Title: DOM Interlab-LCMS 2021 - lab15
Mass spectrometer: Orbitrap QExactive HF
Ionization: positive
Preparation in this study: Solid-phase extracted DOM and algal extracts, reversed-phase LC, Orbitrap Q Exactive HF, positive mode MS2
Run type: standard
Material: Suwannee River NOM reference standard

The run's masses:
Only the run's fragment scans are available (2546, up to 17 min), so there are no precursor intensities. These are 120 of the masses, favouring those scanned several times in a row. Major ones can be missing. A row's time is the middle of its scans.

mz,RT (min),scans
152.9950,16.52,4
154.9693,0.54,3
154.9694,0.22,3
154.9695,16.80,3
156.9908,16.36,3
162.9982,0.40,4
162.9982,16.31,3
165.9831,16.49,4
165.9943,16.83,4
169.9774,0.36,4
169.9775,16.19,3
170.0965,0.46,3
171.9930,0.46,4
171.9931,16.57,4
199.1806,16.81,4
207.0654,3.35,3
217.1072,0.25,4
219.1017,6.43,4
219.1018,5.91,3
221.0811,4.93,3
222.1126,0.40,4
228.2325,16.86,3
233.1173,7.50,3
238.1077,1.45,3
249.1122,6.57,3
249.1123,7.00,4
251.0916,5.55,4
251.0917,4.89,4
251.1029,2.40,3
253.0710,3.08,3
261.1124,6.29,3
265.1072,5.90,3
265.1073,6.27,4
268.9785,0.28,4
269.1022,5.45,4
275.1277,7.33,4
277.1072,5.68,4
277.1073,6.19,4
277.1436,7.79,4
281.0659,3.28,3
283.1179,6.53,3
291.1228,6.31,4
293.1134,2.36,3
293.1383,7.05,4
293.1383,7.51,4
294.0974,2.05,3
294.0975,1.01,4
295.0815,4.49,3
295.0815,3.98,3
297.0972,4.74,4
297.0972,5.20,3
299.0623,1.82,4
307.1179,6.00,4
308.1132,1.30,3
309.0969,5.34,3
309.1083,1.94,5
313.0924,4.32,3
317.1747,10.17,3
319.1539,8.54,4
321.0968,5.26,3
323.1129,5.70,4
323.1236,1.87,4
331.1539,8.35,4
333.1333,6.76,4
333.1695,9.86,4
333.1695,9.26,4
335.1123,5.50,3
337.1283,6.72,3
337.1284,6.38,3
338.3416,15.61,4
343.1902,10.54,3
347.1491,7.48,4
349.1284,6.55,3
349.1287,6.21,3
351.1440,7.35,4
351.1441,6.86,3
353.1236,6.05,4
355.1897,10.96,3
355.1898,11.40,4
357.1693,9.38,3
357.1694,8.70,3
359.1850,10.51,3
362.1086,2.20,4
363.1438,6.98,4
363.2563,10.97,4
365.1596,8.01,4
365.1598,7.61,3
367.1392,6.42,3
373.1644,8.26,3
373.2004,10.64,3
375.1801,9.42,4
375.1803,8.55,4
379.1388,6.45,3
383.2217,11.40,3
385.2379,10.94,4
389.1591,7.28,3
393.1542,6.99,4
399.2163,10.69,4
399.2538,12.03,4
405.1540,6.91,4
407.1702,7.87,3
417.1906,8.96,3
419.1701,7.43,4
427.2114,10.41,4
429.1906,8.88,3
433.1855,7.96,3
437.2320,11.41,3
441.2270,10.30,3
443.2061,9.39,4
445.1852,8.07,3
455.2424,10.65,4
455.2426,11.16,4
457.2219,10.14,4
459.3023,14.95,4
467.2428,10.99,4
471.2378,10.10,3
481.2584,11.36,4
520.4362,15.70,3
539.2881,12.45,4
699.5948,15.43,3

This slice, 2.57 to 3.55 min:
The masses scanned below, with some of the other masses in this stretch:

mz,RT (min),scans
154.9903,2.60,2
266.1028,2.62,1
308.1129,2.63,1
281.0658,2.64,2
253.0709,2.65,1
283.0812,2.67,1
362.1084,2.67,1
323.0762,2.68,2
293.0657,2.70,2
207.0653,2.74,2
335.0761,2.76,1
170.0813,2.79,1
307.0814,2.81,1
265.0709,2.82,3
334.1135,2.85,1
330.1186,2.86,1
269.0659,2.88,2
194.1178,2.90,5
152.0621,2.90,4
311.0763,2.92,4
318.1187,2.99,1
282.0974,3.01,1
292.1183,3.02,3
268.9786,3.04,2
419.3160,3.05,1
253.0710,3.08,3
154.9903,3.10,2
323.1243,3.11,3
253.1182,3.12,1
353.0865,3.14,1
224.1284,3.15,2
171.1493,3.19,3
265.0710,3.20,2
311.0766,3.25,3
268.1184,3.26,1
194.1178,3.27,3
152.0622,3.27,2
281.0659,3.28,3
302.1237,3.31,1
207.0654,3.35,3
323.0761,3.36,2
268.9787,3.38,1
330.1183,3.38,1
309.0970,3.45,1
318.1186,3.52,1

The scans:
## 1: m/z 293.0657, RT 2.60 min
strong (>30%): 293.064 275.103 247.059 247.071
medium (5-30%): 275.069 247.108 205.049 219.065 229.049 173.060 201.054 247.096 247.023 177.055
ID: Tentative composition C14H13O7+.

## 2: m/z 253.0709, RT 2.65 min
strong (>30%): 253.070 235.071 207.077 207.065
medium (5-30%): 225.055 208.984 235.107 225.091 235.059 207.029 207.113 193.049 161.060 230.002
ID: Losses from the precursor: CH2O2 to 207.065, C2H6O to 207.029, C2H4O2 to 193.049.

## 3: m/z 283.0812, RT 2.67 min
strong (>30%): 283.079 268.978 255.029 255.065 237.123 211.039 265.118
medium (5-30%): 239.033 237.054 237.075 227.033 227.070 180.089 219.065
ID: Tentative composition C13H15O7+. This ion alone may not settle the call.

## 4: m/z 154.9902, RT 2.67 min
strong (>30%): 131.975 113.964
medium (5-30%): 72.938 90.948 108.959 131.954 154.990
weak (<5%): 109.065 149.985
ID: Reads as inorganic or metal-containing ion. Confidence 0.80.

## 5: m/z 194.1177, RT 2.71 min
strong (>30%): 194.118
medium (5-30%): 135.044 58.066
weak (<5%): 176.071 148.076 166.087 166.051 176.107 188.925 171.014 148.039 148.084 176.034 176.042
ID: Likely formula C11H15NO2 ([M+H]+, ion C11H16NO2+). This scan alone may not settle the call. Confidence 0.78.
Peak assignments: m/z 58.066 C3H8N+ (loss of C8H8O2); m/z 135.044 C8H7O2+ (loss of C3H9N); m/z 148.076 C9H10NO+ (loss of C2H6O); m/z 166.087 C9H12NO2+ (loss of C2H4); m/z 176.107 C11H14NO+ (loss of H2O); m/z 194.118 C11H16NO2+ (precursor)

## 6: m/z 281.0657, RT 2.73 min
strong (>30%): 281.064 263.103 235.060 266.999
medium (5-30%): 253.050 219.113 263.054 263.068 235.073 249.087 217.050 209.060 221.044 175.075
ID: Tentative composition C13H13O7+.

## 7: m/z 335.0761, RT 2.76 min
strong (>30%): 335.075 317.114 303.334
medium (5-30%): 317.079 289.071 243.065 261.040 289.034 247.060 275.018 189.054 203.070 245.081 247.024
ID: Composition C16H15O8+; not identified further.

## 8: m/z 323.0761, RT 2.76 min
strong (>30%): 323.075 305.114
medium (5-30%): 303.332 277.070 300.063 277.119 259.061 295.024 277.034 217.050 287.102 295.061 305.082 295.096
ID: Tentative composition C15H15O8+.

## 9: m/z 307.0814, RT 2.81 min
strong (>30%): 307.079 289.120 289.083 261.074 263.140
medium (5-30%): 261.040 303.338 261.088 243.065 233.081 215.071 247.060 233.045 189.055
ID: Composition C15H15O7+; not identified further. Confidence 0.94.
Peak assignments: m/z 189.055 C11H9O3+ (loss of C4H6O4); m/z 215.071 C13H11O3+ (loss of C2H4O4); m/z 233.045 C12H9O5+ (loss of C3H6O2); m/z 233.081 C13H13O4+ (loss of C2H2O3); m/z 243.065 C14H11O4+ (loss of CH2O2 + H2O); m/z 247.060 C13H11O5+ (loss of C2H4O2); m/z 261.040 C13H9O6+ (loss of C2H6O); m/z 307.079 C15H15O7+ (precursor)

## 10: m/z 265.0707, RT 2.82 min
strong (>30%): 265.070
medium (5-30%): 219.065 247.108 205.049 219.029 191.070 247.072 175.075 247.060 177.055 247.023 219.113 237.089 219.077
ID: Losses from the precursor: CH2O2 to 219.065, C2H6O to 219.029, C2H4O2 to 205.049, C2H2O3 to 191.070.

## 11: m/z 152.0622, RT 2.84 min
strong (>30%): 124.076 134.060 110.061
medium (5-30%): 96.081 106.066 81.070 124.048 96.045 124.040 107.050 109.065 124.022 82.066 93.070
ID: Unknown.

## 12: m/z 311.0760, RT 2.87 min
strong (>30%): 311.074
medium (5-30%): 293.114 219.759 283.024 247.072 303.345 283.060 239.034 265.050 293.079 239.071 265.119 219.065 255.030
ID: Unknown.

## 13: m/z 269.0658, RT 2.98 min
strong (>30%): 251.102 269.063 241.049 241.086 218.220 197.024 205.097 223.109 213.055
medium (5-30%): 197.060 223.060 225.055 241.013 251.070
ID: Losses from the precursor: CH2O2 to 223.060.

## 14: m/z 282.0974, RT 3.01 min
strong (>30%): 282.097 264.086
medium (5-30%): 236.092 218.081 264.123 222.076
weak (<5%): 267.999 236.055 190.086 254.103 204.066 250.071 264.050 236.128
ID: Composition C13H16NO6+; not identified further.

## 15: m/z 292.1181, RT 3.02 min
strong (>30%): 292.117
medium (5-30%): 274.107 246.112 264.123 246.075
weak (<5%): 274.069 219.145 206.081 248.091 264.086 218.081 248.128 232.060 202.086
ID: Losses from the precursor: CO to 264.123.

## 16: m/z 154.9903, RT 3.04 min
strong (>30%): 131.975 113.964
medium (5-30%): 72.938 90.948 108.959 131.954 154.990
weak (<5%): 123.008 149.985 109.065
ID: Reads as inorganic or metal-containing ion. Confidence 0.80.

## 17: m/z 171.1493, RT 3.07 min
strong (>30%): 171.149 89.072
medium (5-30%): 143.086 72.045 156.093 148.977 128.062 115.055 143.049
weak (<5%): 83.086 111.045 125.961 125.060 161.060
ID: Tentatively 3-Cyclohexyl-1,1-dimethylurea, CN(C)C(=O)NC1CCCCC1 (C9H18N2O, [M+H]+).

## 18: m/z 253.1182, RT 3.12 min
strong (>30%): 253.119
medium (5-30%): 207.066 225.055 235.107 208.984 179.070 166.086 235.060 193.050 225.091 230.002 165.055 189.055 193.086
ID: Likely formula C12H16N2O4 ([M+H]+, ion C12H17N2O4+).

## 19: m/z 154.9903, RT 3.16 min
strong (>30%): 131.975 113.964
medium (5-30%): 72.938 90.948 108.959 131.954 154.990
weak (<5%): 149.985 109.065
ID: Reads as inorganic or metal-containing ion. Confidence 0.80.

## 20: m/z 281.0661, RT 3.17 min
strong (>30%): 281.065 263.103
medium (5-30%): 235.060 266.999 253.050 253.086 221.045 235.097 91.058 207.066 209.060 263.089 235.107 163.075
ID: Losses from the precursor: C2H2O3 to 207.066.

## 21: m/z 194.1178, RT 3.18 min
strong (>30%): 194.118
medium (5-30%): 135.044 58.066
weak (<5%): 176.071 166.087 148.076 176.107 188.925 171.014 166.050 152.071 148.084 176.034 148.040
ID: Composition C11H16NO2+; not identified further. Confidence 1.00.
Possible structures (probability): isoproterenol, CC(C)NCC(O)c1ccc(O)c(O)c1 as [M+H-H2O]+ 14%; 2-phenyl-2-(propan-2-ylamino)acetic acid, CC(C)NC(C(=O)O)c1ccccc1 as [M+H]+ 6%; (4-carboxyphenyl)methyl-trimethylazanium, C[N+](C)(C)Cc1ccc(C(=O)O)cc1 as [M]+ 5%; 2-phenyl-2-(propylamino)acetic acid, CCCNC(C(=O)O)c1ccccc1 as [M+H]+ 4%; not listed 71%
Peak assignments: m/z 58.066 C3H8N+ (loss of C8H8O2); m/z 135.044 C8H7O2+ (loss of C3H9N); m/z 148.076 C9H10NO+ (loss of C2H6O); m/z 152.071 C8H10NO2+ (loss of C3H6); m/z 166.087 C9H12NO2+ (loss of C2H4); m/z 176.107 C11H14NO+ (loss of H2O); m/z 194.118 C11H16NO2+ (precursor)

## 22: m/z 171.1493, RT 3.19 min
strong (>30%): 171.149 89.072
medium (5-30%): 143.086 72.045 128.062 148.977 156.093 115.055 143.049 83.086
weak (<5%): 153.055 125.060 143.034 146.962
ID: Tentatively 3-Cyclohexyl-1,1-dimethylurea, CN(C)C(=O)NC1CCCCC1 (C9H18N2O, [M+H]+).

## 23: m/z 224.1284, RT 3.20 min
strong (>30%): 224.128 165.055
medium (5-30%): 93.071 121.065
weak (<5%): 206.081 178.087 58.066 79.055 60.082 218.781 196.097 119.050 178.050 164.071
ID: Composition C12H18NO3+; not identified further. Confidence 1.00.
Peak assignments: m/z 58.066 C3H8N+ (loss of C9H10O3); m/z 60.082 C3H10N+ (loss of C9H8O3); m/z 79.055 C6H7+ (loss of C6H11NO3); m/z 93.071 C7H9+ (loss of C5H9NO3); m/z 119.050 C8H7O+ (loss of C4H11NO2); m/z 121.065 C8H9O+ (loss of C4H9NO2); m/z 165.055 C9H9O3+ (loss of C3H9N); m/z 178.087 C10H12NO2+ (loss of C2H6O); m/z 224.128 C12H18NO3+ (precursor)

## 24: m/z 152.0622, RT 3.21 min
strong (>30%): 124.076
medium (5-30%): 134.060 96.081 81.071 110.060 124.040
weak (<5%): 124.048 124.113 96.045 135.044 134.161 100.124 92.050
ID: Not annotated.

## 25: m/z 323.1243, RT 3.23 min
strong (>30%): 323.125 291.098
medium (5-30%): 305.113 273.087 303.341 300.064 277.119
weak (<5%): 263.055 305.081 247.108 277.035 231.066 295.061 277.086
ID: Tentative composition C15H19N2O6+. Confidence 0.81.
Peak assignments: m/z 231.066 C13H11O4+ (loss of C2H8N2O2); m/z 247.108 C13H15N2O3+ (loss of C2H4O3); m/z 263.055 C13H11O6+ (loss of C2H8N2); m/z 277.119 C14H17N2O4+ (loss of CH2O2); m/z 291.098 C14H15N2O5+ (loss of CH4O); m/z 305.113 C15H17N2O5+ (loss of H2O); m/z 323.125 C15H19N2O6+ (precursor)

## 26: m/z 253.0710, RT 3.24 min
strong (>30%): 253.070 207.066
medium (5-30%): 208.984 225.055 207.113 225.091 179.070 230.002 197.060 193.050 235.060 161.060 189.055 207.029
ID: Losses from the precursor: CH2O2 to 207.066, C2H6O to 207.029, C2H4O2 to 193.050, CH2O2 + H2O to 189.055.

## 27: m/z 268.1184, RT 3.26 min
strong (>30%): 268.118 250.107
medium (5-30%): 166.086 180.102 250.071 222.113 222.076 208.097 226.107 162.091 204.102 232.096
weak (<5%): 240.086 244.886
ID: Likely formula C13H17NO5 ([M+H]+, ion C13H18NO5+).

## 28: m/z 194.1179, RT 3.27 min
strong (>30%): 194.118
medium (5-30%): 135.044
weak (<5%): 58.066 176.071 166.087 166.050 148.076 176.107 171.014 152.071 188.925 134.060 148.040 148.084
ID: Likely formula C11H15NO2 ([M+H]+, ion C11H16NO2+). Confidence 0.91.
Possible structures for C11H15NO2 [M+H]+ (probability): 2-phenyl-2-(propylamino)acetic acid, CCCNC(C(=O)O)c1ccccc1 14%; not listed 86%
Peak assignments: m/z 58.066 C3H8N+ (loss of C8H8O2); m/z 135.044 C8H7O2+ (loss of C3H9N); m/z 148.076 C9H10NO+ (loss of C2H6O); m/z 152.071 C8H10NO2+ (loss of C3H6); m/z 166.087 C9H12NO2+ (loss of C2H4); m/z 176.107 C11H14NO+ (loss of H2O); m/z 194.118 C11H16NO2+ (precursor)

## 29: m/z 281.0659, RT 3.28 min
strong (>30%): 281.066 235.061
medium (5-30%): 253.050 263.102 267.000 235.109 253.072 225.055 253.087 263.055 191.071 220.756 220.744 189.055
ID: Tentative composition C13H13O7+.

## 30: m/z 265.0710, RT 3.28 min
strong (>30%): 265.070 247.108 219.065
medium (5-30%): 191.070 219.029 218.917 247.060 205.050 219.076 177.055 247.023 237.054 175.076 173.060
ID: Losses from the precursor: CH2O2 to 219.065, C2H6O to 219.029, C2H4O2 to 205.050, C2H2O3 to 191.070.

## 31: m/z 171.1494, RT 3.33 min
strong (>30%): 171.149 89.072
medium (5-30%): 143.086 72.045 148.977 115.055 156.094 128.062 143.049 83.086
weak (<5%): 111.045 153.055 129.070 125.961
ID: Tentatively 3-Cyclohexyl-1,1-dimethylurea, CN(C)C(=O)NC1CCCCC1 (C9H18N2O, [M+H]+). Confidence 0.54.
Possible structures for C9H18N2O [M+H]+ (probability): 3-Cyclohexyl-1,1-dimethylurea, CN(C)C(=O)NC1CCCCC1 54%; not listed 46%
Peak assignments: m/z 72.045 C3H6NO+ (loss of C6H13N); m/z 83.086 C6H11+ (loss of C3H8N2O); m/z 89.072 C3H9N2O+ (loss of C6H10); m/z 171.149 C9H19N2O+ (precursor)

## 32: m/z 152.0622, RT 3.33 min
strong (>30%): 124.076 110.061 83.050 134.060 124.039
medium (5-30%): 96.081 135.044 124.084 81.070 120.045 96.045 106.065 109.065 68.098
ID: No annotation.

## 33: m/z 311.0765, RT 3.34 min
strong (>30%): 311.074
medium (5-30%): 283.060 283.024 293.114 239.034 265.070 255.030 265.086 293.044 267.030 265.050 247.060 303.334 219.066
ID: No annotation.

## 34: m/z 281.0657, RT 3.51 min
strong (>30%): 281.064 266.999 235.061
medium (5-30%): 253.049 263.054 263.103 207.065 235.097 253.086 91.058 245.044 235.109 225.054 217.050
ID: Losses from the precursor: 2 H2O to 245.044, CH2O2 to 235.061, CH2O2 + H2O to 217.050.

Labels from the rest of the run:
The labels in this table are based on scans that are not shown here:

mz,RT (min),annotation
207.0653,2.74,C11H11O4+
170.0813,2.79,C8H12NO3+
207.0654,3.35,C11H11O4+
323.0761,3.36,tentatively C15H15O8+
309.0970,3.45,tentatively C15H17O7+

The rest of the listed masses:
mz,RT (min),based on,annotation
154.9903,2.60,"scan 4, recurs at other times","probably an inorganic or metal-containing ion (perhaps background, or a peak's tail)"
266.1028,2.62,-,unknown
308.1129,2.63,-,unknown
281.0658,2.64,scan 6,tentatively C13H13O7+
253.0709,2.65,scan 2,unknown
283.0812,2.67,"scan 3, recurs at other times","tentatively C13H15O7+ (perhaps background, or a peak's tail)"
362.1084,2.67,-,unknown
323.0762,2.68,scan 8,tentatively C15H15O8+
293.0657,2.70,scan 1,tentatively C14H13O7+
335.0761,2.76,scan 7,probably C16H15O8+
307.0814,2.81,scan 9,C15H15O7+
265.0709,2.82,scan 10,unknown
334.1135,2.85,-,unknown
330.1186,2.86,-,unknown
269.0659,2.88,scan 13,unknown
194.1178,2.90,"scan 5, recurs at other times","probably C11H15NO2 [M+H]+ (perhaps background, or a peak's tail)"
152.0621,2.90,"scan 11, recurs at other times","unknown (perhaps background, or a peak's tail)"
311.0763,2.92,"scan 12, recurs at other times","unknown (perhaps background, or a peak's tail)"
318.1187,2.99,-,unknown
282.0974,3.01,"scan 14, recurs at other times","probably C13H16NO6+ (perhaps background, or a peak's tail)"
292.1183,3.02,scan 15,unknown
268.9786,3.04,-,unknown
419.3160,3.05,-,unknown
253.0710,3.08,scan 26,unknown
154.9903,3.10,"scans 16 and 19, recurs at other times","probably an inorganic or metal-containing ion (perhaps background, or a peak's tail)"
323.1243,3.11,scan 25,tentatively C15H19N2O6+
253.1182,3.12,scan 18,probably C12H16N2O4 [M+H]+
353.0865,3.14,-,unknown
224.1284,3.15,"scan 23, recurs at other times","C12H18NO3+ (perhaps background, or a peak's tail)"
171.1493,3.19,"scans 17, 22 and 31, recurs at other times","tentatively 3-Cyclohexyl-1,1-dimethylurea, C9H18N2O [M+H]+ (perhaps background, or a peak's tail)"
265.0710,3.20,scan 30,unknown
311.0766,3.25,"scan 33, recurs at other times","unknown (perhaps background, or a peak's tail)"
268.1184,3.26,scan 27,probably C13H17NO5 [M+H]+
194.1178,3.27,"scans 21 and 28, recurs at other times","probably C11H15NO2 [M+H]+ (perhaps background, or a peak's tail)"
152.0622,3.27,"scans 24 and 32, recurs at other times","unknown (perhaps background, or a peak's tail)"
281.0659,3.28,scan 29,tentatively C13H13O7+
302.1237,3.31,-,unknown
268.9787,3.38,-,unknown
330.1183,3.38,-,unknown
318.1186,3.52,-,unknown